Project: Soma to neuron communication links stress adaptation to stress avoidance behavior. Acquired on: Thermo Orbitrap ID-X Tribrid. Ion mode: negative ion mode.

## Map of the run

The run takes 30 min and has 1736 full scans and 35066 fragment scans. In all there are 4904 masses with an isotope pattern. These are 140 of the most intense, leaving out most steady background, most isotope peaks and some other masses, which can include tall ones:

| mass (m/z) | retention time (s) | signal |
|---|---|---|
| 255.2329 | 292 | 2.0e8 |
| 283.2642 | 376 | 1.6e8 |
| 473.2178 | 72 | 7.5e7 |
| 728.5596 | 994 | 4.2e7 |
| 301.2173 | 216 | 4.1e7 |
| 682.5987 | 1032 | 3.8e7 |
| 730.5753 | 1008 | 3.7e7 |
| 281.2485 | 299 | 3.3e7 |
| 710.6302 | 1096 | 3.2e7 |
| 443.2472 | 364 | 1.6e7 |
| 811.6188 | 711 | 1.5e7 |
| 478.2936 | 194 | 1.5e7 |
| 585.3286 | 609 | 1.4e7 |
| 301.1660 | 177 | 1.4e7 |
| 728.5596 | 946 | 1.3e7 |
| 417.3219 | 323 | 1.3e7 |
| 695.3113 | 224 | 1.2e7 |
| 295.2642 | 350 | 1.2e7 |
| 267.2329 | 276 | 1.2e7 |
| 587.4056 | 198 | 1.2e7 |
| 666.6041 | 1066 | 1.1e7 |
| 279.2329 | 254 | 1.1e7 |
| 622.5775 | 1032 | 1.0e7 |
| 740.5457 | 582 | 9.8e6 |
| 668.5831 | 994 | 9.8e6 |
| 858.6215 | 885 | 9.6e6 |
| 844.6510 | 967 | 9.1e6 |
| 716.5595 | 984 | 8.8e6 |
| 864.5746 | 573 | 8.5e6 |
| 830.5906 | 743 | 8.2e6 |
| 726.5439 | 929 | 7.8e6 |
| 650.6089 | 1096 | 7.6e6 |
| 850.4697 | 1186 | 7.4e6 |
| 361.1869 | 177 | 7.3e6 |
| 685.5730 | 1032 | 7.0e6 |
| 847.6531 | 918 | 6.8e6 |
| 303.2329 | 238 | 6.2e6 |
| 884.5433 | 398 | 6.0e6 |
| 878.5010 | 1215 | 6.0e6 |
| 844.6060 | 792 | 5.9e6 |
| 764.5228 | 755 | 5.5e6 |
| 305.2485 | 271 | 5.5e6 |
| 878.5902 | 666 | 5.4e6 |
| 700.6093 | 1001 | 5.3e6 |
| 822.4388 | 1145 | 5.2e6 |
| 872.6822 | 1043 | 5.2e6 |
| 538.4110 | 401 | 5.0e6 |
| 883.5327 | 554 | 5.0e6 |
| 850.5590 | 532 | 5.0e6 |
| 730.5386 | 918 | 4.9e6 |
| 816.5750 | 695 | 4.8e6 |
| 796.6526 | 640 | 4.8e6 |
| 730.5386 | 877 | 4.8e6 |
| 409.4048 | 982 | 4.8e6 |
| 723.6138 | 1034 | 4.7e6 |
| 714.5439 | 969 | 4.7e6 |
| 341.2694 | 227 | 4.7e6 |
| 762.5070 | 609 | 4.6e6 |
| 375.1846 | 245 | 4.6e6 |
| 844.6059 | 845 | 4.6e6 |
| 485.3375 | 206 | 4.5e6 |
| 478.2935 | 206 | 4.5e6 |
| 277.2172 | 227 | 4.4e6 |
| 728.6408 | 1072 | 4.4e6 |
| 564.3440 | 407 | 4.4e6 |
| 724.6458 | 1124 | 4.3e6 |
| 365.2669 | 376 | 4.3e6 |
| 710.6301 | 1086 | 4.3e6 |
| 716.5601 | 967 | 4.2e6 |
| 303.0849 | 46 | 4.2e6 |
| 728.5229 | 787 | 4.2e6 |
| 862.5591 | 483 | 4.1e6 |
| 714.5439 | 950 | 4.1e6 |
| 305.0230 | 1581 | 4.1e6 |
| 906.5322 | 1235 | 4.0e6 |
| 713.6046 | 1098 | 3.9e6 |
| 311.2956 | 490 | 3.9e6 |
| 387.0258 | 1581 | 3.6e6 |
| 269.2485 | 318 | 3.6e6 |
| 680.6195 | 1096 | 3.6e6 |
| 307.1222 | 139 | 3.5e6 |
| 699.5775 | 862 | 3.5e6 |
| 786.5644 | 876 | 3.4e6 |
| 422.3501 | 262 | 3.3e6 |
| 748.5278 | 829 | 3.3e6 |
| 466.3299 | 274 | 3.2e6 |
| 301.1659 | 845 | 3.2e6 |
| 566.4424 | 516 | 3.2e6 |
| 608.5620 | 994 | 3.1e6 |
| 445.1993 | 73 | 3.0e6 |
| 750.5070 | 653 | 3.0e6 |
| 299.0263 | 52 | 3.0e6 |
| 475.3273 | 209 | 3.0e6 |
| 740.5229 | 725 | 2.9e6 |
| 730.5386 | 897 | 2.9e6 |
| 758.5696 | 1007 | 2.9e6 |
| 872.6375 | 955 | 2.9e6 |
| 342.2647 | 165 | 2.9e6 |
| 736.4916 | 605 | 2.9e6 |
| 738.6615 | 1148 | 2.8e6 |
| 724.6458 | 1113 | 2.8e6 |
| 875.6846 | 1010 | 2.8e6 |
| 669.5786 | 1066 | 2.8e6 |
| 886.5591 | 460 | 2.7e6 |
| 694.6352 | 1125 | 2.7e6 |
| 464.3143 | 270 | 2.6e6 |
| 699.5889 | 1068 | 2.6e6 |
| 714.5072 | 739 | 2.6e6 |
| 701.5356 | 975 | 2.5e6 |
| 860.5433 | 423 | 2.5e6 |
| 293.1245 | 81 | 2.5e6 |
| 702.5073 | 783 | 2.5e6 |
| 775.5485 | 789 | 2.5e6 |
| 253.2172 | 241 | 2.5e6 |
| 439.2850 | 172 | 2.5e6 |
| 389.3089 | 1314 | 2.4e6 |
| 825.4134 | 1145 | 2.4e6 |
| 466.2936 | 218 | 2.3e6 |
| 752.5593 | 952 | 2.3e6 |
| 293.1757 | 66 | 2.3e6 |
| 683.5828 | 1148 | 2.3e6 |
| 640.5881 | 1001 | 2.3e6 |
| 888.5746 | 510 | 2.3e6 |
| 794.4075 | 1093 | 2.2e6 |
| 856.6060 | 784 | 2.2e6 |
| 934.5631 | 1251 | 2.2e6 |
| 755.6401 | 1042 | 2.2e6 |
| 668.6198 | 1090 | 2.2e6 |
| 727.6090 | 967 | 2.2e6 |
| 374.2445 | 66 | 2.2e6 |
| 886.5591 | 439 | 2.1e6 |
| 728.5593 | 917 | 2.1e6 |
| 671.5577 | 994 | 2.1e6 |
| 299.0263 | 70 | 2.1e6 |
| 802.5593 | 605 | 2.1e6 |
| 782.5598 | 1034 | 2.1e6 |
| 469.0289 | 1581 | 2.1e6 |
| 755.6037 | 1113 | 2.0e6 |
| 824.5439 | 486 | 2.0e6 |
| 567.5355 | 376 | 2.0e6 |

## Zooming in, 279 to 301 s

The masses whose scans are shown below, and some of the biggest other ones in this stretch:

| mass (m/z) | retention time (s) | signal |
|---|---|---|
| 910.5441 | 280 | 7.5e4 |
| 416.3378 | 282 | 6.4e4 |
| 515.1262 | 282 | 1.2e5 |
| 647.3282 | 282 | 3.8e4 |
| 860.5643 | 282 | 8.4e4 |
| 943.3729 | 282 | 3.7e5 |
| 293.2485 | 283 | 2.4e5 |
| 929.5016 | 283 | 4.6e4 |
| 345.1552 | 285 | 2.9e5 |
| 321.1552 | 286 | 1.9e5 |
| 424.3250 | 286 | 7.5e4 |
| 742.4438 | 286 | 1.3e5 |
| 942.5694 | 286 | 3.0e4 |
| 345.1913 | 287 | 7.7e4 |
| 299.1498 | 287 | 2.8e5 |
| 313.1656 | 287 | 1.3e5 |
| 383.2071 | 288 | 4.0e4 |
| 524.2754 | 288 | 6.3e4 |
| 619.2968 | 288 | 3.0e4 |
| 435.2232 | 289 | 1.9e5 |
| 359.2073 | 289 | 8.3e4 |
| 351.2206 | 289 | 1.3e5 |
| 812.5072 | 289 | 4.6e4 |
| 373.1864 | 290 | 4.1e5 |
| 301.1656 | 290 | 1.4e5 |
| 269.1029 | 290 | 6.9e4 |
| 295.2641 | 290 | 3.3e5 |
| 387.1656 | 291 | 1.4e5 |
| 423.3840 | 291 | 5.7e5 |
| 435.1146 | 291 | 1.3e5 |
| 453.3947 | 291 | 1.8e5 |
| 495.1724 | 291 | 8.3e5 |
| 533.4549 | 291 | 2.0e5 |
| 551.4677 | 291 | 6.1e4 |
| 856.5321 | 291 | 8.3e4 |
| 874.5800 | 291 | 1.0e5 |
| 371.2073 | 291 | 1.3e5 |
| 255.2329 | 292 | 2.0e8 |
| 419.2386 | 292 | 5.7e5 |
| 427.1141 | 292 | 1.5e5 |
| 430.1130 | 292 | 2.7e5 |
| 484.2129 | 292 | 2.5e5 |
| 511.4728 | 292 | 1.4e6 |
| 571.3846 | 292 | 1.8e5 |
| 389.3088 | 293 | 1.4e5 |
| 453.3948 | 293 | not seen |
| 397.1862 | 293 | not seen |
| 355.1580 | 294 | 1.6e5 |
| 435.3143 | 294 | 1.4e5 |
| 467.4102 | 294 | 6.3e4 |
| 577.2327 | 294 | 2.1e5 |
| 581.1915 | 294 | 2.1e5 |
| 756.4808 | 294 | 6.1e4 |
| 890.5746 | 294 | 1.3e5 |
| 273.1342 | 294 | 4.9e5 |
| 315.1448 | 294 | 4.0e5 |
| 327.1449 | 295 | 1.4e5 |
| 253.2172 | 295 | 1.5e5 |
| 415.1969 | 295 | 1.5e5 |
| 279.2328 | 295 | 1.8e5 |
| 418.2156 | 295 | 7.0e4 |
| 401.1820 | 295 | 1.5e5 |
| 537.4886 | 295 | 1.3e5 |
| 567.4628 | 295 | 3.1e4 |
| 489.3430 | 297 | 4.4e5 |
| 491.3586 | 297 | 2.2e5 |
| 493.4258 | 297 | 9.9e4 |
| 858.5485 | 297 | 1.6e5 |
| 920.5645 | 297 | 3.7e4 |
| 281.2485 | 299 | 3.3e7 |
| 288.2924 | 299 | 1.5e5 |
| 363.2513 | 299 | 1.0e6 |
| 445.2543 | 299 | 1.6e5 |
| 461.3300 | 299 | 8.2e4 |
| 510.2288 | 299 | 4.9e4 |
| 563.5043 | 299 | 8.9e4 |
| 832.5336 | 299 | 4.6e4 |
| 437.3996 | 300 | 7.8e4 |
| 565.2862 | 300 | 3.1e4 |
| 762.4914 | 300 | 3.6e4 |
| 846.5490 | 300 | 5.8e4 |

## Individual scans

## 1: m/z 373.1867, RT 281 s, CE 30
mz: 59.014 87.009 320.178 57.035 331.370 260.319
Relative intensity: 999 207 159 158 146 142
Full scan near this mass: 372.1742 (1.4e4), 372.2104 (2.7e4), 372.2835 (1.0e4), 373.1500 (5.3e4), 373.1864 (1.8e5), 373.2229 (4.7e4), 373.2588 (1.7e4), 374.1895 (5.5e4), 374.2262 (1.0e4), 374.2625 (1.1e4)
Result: Ion formula C18H29O8-; adduct and structure open. Confidence 0.98.
Fragment ions:
- 57.035: C3H5O-
- 59.014: C2H3O2-
- 87.009: C3H3O3-

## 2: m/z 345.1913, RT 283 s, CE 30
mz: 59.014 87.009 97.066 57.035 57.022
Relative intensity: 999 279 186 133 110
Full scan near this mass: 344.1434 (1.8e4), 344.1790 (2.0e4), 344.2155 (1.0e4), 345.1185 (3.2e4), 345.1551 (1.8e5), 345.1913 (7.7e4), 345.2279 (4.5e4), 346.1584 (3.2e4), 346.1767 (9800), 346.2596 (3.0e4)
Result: Ion formula C17H29O7-; adduct and structure open. Confidence 0.96.
Fragment ions:
- 57.035: C3H5O-
- 59.014: C2H3O2-
- 87.009: C3H3O3-
- 97.066: C6H9O-

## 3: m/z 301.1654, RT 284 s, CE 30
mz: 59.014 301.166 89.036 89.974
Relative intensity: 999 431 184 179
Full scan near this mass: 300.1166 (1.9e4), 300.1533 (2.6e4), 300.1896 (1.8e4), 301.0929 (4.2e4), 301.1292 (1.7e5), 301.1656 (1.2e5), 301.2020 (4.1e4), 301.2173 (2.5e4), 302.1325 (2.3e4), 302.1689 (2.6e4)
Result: Ion formula C15H25O6-; adduct and structure open. Confidence 0.92.
Fragment ions:
- 59.014: C2H3O2-
- 301.166: C15H25O6- (precursor)

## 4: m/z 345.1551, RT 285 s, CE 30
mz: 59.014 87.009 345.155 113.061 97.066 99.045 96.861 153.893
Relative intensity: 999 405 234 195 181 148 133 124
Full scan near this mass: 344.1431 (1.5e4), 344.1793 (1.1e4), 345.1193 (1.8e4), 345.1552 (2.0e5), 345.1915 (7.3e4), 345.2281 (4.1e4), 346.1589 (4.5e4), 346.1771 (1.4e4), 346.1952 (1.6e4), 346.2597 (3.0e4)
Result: Ion formula C16H25O8-; adduct and structure open. Confidence 0.97.
Fragment ions:
- 59.014: C2H3O2-
- 87.009: C3H3O3-
- 97.066: C6H9O-
- 99.045: C5H7O2-
- 113.061: C6H9O2-
- 345.155: C16H25O8- (precursor)

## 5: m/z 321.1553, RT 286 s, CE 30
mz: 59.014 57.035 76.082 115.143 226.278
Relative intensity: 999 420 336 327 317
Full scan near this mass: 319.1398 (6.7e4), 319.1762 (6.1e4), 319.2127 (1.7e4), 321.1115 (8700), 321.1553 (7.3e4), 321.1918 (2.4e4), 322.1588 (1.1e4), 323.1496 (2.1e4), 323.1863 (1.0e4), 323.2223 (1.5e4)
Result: Ion formula C14H25O8-; adduct and structure open. Confidence 0.98.
Fragment ions:
- 57.035: C3H5O-
- 59.014: C2H3O2-

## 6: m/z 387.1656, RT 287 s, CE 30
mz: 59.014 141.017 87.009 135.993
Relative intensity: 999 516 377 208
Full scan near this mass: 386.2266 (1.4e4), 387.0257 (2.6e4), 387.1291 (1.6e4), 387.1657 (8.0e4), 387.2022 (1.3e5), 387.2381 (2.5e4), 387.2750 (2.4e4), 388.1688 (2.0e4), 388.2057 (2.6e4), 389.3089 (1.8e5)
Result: Ion formula C18H27O9-; adduct and structure open. Confidence 0.91.
Fragment ions:
- 59.014: C2H3O2-
- 87.009: C3H3O3-

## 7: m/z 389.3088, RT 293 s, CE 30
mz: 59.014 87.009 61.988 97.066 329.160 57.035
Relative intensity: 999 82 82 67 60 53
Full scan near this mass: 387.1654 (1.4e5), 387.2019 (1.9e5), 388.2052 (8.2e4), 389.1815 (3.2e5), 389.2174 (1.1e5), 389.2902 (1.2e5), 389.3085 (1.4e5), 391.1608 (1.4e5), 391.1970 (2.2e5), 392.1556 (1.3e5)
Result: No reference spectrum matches. Candidate ion formulas, none certain: C22H45O3S- 0.80. If right, neutral C22H46O3S, [M-H]-. If C22H45O3S-: assigned product ions: 97.066 C6H9O-, 87.009 C3H3O3-, 59.014 C2H3O2-, 57.035 C3H5O-. The spectrum may be mixed.

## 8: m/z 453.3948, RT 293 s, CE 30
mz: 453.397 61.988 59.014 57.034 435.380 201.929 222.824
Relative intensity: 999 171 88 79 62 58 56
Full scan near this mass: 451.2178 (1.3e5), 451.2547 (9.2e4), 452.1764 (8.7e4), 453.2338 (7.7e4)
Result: Ion formula C28H53O4-; adduct and structure open. A better scan would help confirm this.

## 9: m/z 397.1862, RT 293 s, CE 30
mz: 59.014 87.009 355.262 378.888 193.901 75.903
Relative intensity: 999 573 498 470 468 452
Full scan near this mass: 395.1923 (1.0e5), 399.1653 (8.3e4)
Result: Best ion formula, uncertain: C20H29O8-.

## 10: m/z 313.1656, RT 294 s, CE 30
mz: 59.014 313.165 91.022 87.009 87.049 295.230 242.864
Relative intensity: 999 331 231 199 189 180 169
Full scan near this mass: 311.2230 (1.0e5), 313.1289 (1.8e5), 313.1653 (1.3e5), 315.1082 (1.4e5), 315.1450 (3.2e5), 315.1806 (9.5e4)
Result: Best ion formula, uncertain: C16H25O6-. A better scan would help confirm this. Confidence 0.85. The spectrum may be mixed.
Fragment ions:
- 59.014: C2H3O2-
- 87.009: C3H3O3-
- 313.165: C16H25O6- (precursor)

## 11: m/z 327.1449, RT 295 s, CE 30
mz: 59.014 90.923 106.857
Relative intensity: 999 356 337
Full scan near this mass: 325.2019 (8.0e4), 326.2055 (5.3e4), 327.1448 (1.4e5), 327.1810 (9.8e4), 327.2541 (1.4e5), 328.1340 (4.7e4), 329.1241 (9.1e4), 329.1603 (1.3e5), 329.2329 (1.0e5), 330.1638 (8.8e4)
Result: Best ion formula, uncertain: C16H23O7-. Confidence 0.56. The spectrum may be mixed.
Fragment ions:
- 59.014: C2H3O2-

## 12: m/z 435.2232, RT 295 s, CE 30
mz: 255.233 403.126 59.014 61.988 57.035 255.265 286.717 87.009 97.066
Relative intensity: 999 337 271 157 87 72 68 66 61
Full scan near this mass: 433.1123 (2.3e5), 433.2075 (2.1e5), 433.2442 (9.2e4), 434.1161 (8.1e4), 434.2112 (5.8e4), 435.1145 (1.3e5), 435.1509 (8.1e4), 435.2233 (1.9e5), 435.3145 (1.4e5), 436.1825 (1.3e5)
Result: Best ion formula, uncertain: C20H35O10-. This ion alone may not settle the call. Confidence 0.79. The spectrum may be mixed.
Fragment ions:
- 57.035: C3H5O-
- 59.014: C2H3O2-
- 87.009: C3H3O3-
- 97.066: C6H9O-
- 255.233: C16H31O2- loss of C4H4O8

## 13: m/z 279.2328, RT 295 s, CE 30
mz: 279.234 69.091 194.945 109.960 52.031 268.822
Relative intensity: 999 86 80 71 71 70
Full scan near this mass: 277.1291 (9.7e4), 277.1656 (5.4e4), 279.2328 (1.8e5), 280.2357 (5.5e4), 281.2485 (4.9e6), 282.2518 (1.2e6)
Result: Best ion formula, uncertain: C18H31O2-. A better scan would help confirm this.

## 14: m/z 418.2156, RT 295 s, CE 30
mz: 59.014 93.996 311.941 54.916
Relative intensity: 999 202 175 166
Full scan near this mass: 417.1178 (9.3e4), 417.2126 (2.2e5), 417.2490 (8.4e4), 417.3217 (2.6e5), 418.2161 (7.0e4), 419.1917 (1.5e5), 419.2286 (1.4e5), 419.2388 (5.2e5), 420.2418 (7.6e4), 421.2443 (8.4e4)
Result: Ion formula C20H33O9-; adduct and structure open. What was isolated is the M+1 isotope of that ion. Confidence 0.95.

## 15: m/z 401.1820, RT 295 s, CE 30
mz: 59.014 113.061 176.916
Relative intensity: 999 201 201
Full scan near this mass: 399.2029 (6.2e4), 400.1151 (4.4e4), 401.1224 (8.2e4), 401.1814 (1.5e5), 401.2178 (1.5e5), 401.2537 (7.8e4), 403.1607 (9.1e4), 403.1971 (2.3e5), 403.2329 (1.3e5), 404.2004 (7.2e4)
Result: Best ion formula, uncertain: C19H29O9-. A better scan would help confirm this. Confidence 0.86. The spectrum may be mixed.
Fragment ions:
- 59.014: C2H3O2-
- 113.061: C6H9O2-

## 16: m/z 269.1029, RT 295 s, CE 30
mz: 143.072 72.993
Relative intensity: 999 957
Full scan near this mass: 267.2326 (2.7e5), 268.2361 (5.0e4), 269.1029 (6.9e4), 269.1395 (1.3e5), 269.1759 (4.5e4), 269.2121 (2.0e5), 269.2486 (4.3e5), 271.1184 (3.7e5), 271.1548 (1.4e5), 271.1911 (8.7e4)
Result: Ion formula C13H17O6-; adduct and structure open. A better scan would help confirm this. The spectrum may be mixed.

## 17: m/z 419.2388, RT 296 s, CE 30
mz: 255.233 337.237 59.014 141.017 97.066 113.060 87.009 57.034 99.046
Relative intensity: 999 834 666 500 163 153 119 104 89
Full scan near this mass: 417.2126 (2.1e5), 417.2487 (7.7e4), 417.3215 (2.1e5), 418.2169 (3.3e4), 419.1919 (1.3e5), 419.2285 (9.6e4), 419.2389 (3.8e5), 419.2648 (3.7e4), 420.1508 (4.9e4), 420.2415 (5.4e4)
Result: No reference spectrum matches. Candidate ion formulas, none certain: C21H40O4PS- 0.12.

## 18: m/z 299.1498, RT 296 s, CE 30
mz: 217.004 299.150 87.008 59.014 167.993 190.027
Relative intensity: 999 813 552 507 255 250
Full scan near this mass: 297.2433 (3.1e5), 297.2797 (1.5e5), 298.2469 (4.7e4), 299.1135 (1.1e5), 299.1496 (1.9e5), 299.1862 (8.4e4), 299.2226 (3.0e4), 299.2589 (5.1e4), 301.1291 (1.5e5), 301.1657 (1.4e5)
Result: Best ion formula, uncertain: C15H23O6-. A better scan would help confirm this. The spectrum may be mixed.

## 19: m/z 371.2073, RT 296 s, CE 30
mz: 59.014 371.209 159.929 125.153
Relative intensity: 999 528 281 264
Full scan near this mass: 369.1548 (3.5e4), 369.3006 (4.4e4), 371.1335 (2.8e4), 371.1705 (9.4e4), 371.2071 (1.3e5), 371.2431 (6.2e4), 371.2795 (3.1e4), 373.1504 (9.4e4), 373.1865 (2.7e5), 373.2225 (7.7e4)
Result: Ion formula C19H31O7-; adduct and structure open. Confidence 0.91.
Fragment ions:
- 59.014: C2H3O2-
- 371.209: C19H31O7- (precursor)

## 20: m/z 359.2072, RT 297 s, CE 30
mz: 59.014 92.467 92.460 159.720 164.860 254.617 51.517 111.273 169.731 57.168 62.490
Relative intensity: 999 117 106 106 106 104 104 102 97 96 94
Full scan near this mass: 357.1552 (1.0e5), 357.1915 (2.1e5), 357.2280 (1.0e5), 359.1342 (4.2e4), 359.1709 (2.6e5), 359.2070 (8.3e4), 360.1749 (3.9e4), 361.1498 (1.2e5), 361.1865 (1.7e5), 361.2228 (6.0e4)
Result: Best ion formula, uncertain: C18H31O7-. A better scan would help confirm this. Confidence 0.87. The spectrum may be mixed.
Fragment ions:
- 59.014: C2H3O2-

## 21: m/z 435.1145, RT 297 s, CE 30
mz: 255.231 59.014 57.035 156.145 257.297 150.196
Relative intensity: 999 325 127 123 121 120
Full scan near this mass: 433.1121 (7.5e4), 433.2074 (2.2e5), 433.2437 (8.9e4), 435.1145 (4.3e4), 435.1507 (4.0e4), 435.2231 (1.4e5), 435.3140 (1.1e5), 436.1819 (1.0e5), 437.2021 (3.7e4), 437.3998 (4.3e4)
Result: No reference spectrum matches. No formula scored well. The spectrum may be mixed.

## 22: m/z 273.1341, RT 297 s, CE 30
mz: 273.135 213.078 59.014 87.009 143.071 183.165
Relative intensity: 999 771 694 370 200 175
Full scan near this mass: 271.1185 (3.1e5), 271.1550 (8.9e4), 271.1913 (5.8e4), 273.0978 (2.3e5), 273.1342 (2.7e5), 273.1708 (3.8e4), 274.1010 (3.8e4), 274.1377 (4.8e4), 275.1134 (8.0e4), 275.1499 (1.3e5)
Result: Ion formula C13H21O6-; adduct and structure open. Confidence 0.99.
Fragment ions:
- 59.014: C2H3O2-
- 87.009: C3H3O3- loss of C10H18O3
- 143.071: C7H11O3- loss of C6H10O3
- 213.078: C10H13O5- loss of C3H8O
- 273.135: C13H21O6- (precursor)

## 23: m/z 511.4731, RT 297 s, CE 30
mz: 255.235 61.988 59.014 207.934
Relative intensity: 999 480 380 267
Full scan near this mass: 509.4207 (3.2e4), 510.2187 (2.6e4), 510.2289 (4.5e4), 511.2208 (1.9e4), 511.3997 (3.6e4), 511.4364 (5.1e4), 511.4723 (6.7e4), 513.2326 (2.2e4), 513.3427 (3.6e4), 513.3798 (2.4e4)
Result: Ion formula C32H63O4-; adduct and structure open. A better scan would help confirm this. The spectrum may be mixed.

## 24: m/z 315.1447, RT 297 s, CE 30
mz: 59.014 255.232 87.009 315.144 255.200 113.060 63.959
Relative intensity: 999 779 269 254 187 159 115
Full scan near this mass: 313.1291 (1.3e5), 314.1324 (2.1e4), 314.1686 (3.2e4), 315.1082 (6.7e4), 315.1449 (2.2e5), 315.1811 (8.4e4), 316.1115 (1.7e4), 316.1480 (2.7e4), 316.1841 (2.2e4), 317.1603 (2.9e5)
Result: Best ion formula, uncertain: C15H23O7-. A better scan would help confirm this. Confidence 0.84.
Fragment ions:
- 59.014: C2H3O2-
- 87.009: C3H3O3-
- 113.060: C6H9O2-
- 315.144: C15H23O7- (precursor)

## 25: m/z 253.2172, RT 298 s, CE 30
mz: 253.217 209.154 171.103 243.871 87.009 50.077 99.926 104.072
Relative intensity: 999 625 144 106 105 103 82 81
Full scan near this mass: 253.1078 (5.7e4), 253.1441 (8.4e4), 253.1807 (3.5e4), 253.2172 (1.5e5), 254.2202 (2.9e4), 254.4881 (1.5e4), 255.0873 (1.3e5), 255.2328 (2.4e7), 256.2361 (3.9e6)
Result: A weak lead: FA 16:1, C16H30O2, [M-H]-. Confidence 0.56. The spectrum may be mixed.
Fragment ions:
- 209.154: C13H21O2- loss of C3H8
- 253.217: C16H29O2- (precursor)

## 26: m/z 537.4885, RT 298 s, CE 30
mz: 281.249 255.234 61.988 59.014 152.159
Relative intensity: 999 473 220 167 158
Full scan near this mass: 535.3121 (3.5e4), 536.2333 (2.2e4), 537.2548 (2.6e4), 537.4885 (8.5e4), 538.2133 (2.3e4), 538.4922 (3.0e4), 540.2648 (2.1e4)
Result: Best ion formula, uncertain: C34H65O4-. A better scan would help confirm this. Confidence 0.69.
Fragment ions:
- 59.014: C2H3O2-
- 281.249: C18H33O2-

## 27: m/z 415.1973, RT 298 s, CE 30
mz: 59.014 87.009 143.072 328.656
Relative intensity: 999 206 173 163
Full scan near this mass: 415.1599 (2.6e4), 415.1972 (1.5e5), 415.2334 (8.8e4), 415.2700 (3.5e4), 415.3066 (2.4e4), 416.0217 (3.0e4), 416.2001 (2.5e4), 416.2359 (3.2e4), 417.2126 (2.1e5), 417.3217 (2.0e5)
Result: Best ion formula, uncertain: C20H31O9-. Confidence 0.71. The spectrum may be mixed.
Fragment ions:
- 59.014: C2H3O2-
- 87.009: C3H3O3-
- 143.072: C7H11O3-

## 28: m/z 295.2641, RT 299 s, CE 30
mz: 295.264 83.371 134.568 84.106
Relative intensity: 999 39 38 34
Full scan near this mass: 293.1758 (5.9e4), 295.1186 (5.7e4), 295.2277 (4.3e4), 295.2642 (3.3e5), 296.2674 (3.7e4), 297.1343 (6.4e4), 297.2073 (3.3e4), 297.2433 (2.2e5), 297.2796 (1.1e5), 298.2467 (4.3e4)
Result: Best ion formula, uncertain: C19H35O2-. A better scan would help confirm this.

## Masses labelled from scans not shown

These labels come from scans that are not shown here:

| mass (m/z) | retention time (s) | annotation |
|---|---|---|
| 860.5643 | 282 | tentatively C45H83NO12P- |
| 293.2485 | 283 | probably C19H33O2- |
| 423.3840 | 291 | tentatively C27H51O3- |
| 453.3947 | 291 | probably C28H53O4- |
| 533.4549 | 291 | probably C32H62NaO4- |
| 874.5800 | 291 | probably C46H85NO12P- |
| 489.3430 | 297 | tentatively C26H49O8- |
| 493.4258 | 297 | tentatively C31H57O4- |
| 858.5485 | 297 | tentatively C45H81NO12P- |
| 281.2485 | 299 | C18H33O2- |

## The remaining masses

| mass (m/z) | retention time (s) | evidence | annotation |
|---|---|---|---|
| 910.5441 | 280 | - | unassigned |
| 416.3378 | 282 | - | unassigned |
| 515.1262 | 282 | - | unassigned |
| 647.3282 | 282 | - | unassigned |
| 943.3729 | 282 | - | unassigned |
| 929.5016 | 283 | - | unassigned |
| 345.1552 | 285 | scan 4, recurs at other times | C16H25O8- (perhaps background, or a peak's tail) |
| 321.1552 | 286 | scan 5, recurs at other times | C14H25O8- (perhaps background, or a peak's tail) |
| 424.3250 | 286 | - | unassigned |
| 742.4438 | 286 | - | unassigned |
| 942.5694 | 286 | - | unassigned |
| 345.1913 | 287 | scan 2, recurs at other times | C17H29O7- (perhaps background, or a peak's tail) |
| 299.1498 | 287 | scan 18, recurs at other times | tentatively C15H23O6- (the spectrum may be mixed) (perhaps background, or a peak's tail) |
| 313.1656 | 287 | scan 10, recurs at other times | tentatively C16H25O6- (the spectrum may be mixed) (perhaps background, or a peak's tail) |
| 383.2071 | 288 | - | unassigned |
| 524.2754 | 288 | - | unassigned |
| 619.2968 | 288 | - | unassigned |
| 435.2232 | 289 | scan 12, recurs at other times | tentatively C20H35O10- (the spectrum may be mixed) (perhaps background, or a peak's tail) |
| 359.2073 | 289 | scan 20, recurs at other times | tentatively C18H31O7- (the spectrum may be mixed) (perhaps background, or a peak's tail) |
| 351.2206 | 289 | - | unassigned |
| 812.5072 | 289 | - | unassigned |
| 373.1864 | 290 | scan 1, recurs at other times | C18H29O8- (perhaps background, or a peak's tail) |
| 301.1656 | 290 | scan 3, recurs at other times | C15H25O6- (perhaps background, or a peak's tail) |
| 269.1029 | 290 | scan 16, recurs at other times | probably C13H17O6- (the spectrum may be mixed) (perhaps background, or a peak's tail) |
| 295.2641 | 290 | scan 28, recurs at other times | tentatively C19H35O2- (perhaps background, or a peak's tail) |
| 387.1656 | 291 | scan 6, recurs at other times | C18H27O9- (perhaps background, or a peak's tail) |
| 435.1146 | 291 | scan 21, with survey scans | probably an isotope peak of 433.1125 |
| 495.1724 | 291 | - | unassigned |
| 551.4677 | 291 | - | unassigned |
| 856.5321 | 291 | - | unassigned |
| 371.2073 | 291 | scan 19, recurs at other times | C19H31O7- (perhaps background, or a peak's tail) |
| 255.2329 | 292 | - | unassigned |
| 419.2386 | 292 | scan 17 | unassigned |
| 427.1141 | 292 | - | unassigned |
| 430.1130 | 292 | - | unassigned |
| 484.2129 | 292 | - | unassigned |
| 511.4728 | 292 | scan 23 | probably C32H63O4- (the spectrum may be mixed) |
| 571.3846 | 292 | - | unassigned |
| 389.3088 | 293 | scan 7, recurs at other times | unassigned (perhaps background, or a peak's tail) |
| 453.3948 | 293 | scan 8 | probably C28H53O4- (not in the survey scan, so doubtful) |
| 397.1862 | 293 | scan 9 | tentatively C20H29O8- (not in the survey scan, so doubtful) |
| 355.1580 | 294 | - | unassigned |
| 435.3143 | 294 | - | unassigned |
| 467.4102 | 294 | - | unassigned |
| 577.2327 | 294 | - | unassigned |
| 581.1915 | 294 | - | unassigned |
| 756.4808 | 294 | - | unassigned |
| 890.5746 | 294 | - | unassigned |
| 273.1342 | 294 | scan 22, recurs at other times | C13H21O6- (perhaps background, or a peak's tail) |
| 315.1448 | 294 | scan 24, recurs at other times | tentatively C15H23O7- (perhaps background, or a peak's tail) |
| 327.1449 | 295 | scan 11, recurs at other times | tentatively C16H23O7- (the spectrum may be mixed) (perhaps background, or a peak's tail) |
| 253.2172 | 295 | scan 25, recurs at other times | tentatively FA 16:1, C16H30O2 [M-H]- (the spectrum may be mixed) (perhaps background, or a peak's tail) |
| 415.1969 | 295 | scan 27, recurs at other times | tentatively C20H31O9- (the spectrum may be mixed) (perhaps background, or a peak's tail) |
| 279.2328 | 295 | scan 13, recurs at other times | tentatively C18H31O2- (perhaps background, or a peak's tail) |
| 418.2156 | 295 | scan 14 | perhaps an isotope peak of C20H33O9- |
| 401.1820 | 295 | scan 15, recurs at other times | tentatively C19H29O9- (the spectrum may be mixed) (perhaps background, or a peak's tail) |
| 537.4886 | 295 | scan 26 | tentatively C34H65O4- |
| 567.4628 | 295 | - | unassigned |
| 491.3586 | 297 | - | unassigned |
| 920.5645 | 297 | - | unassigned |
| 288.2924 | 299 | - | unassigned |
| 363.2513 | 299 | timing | probably [M-H+CH3COONa]- of the molecule that gives 281.2485 (C18H34O2) |
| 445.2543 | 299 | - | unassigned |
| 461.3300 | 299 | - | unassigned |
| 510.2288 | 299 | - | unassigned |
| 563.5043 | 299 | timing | probably [2M-H]- of the molecule that gives 281.2485 (C18H34O2) |
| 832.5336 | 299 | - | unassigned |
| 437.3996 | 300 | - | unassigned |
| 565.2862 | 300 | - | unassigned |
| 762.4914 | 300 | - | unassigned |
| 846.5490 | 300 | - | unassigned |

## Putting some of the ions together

- At 299 s, 3 masses probably come from one molecule, C18H34O2: 281.2485 [M-H]-, 363.2513 [M-H+CH3COONa]- and 563.5043 [2M-H]-.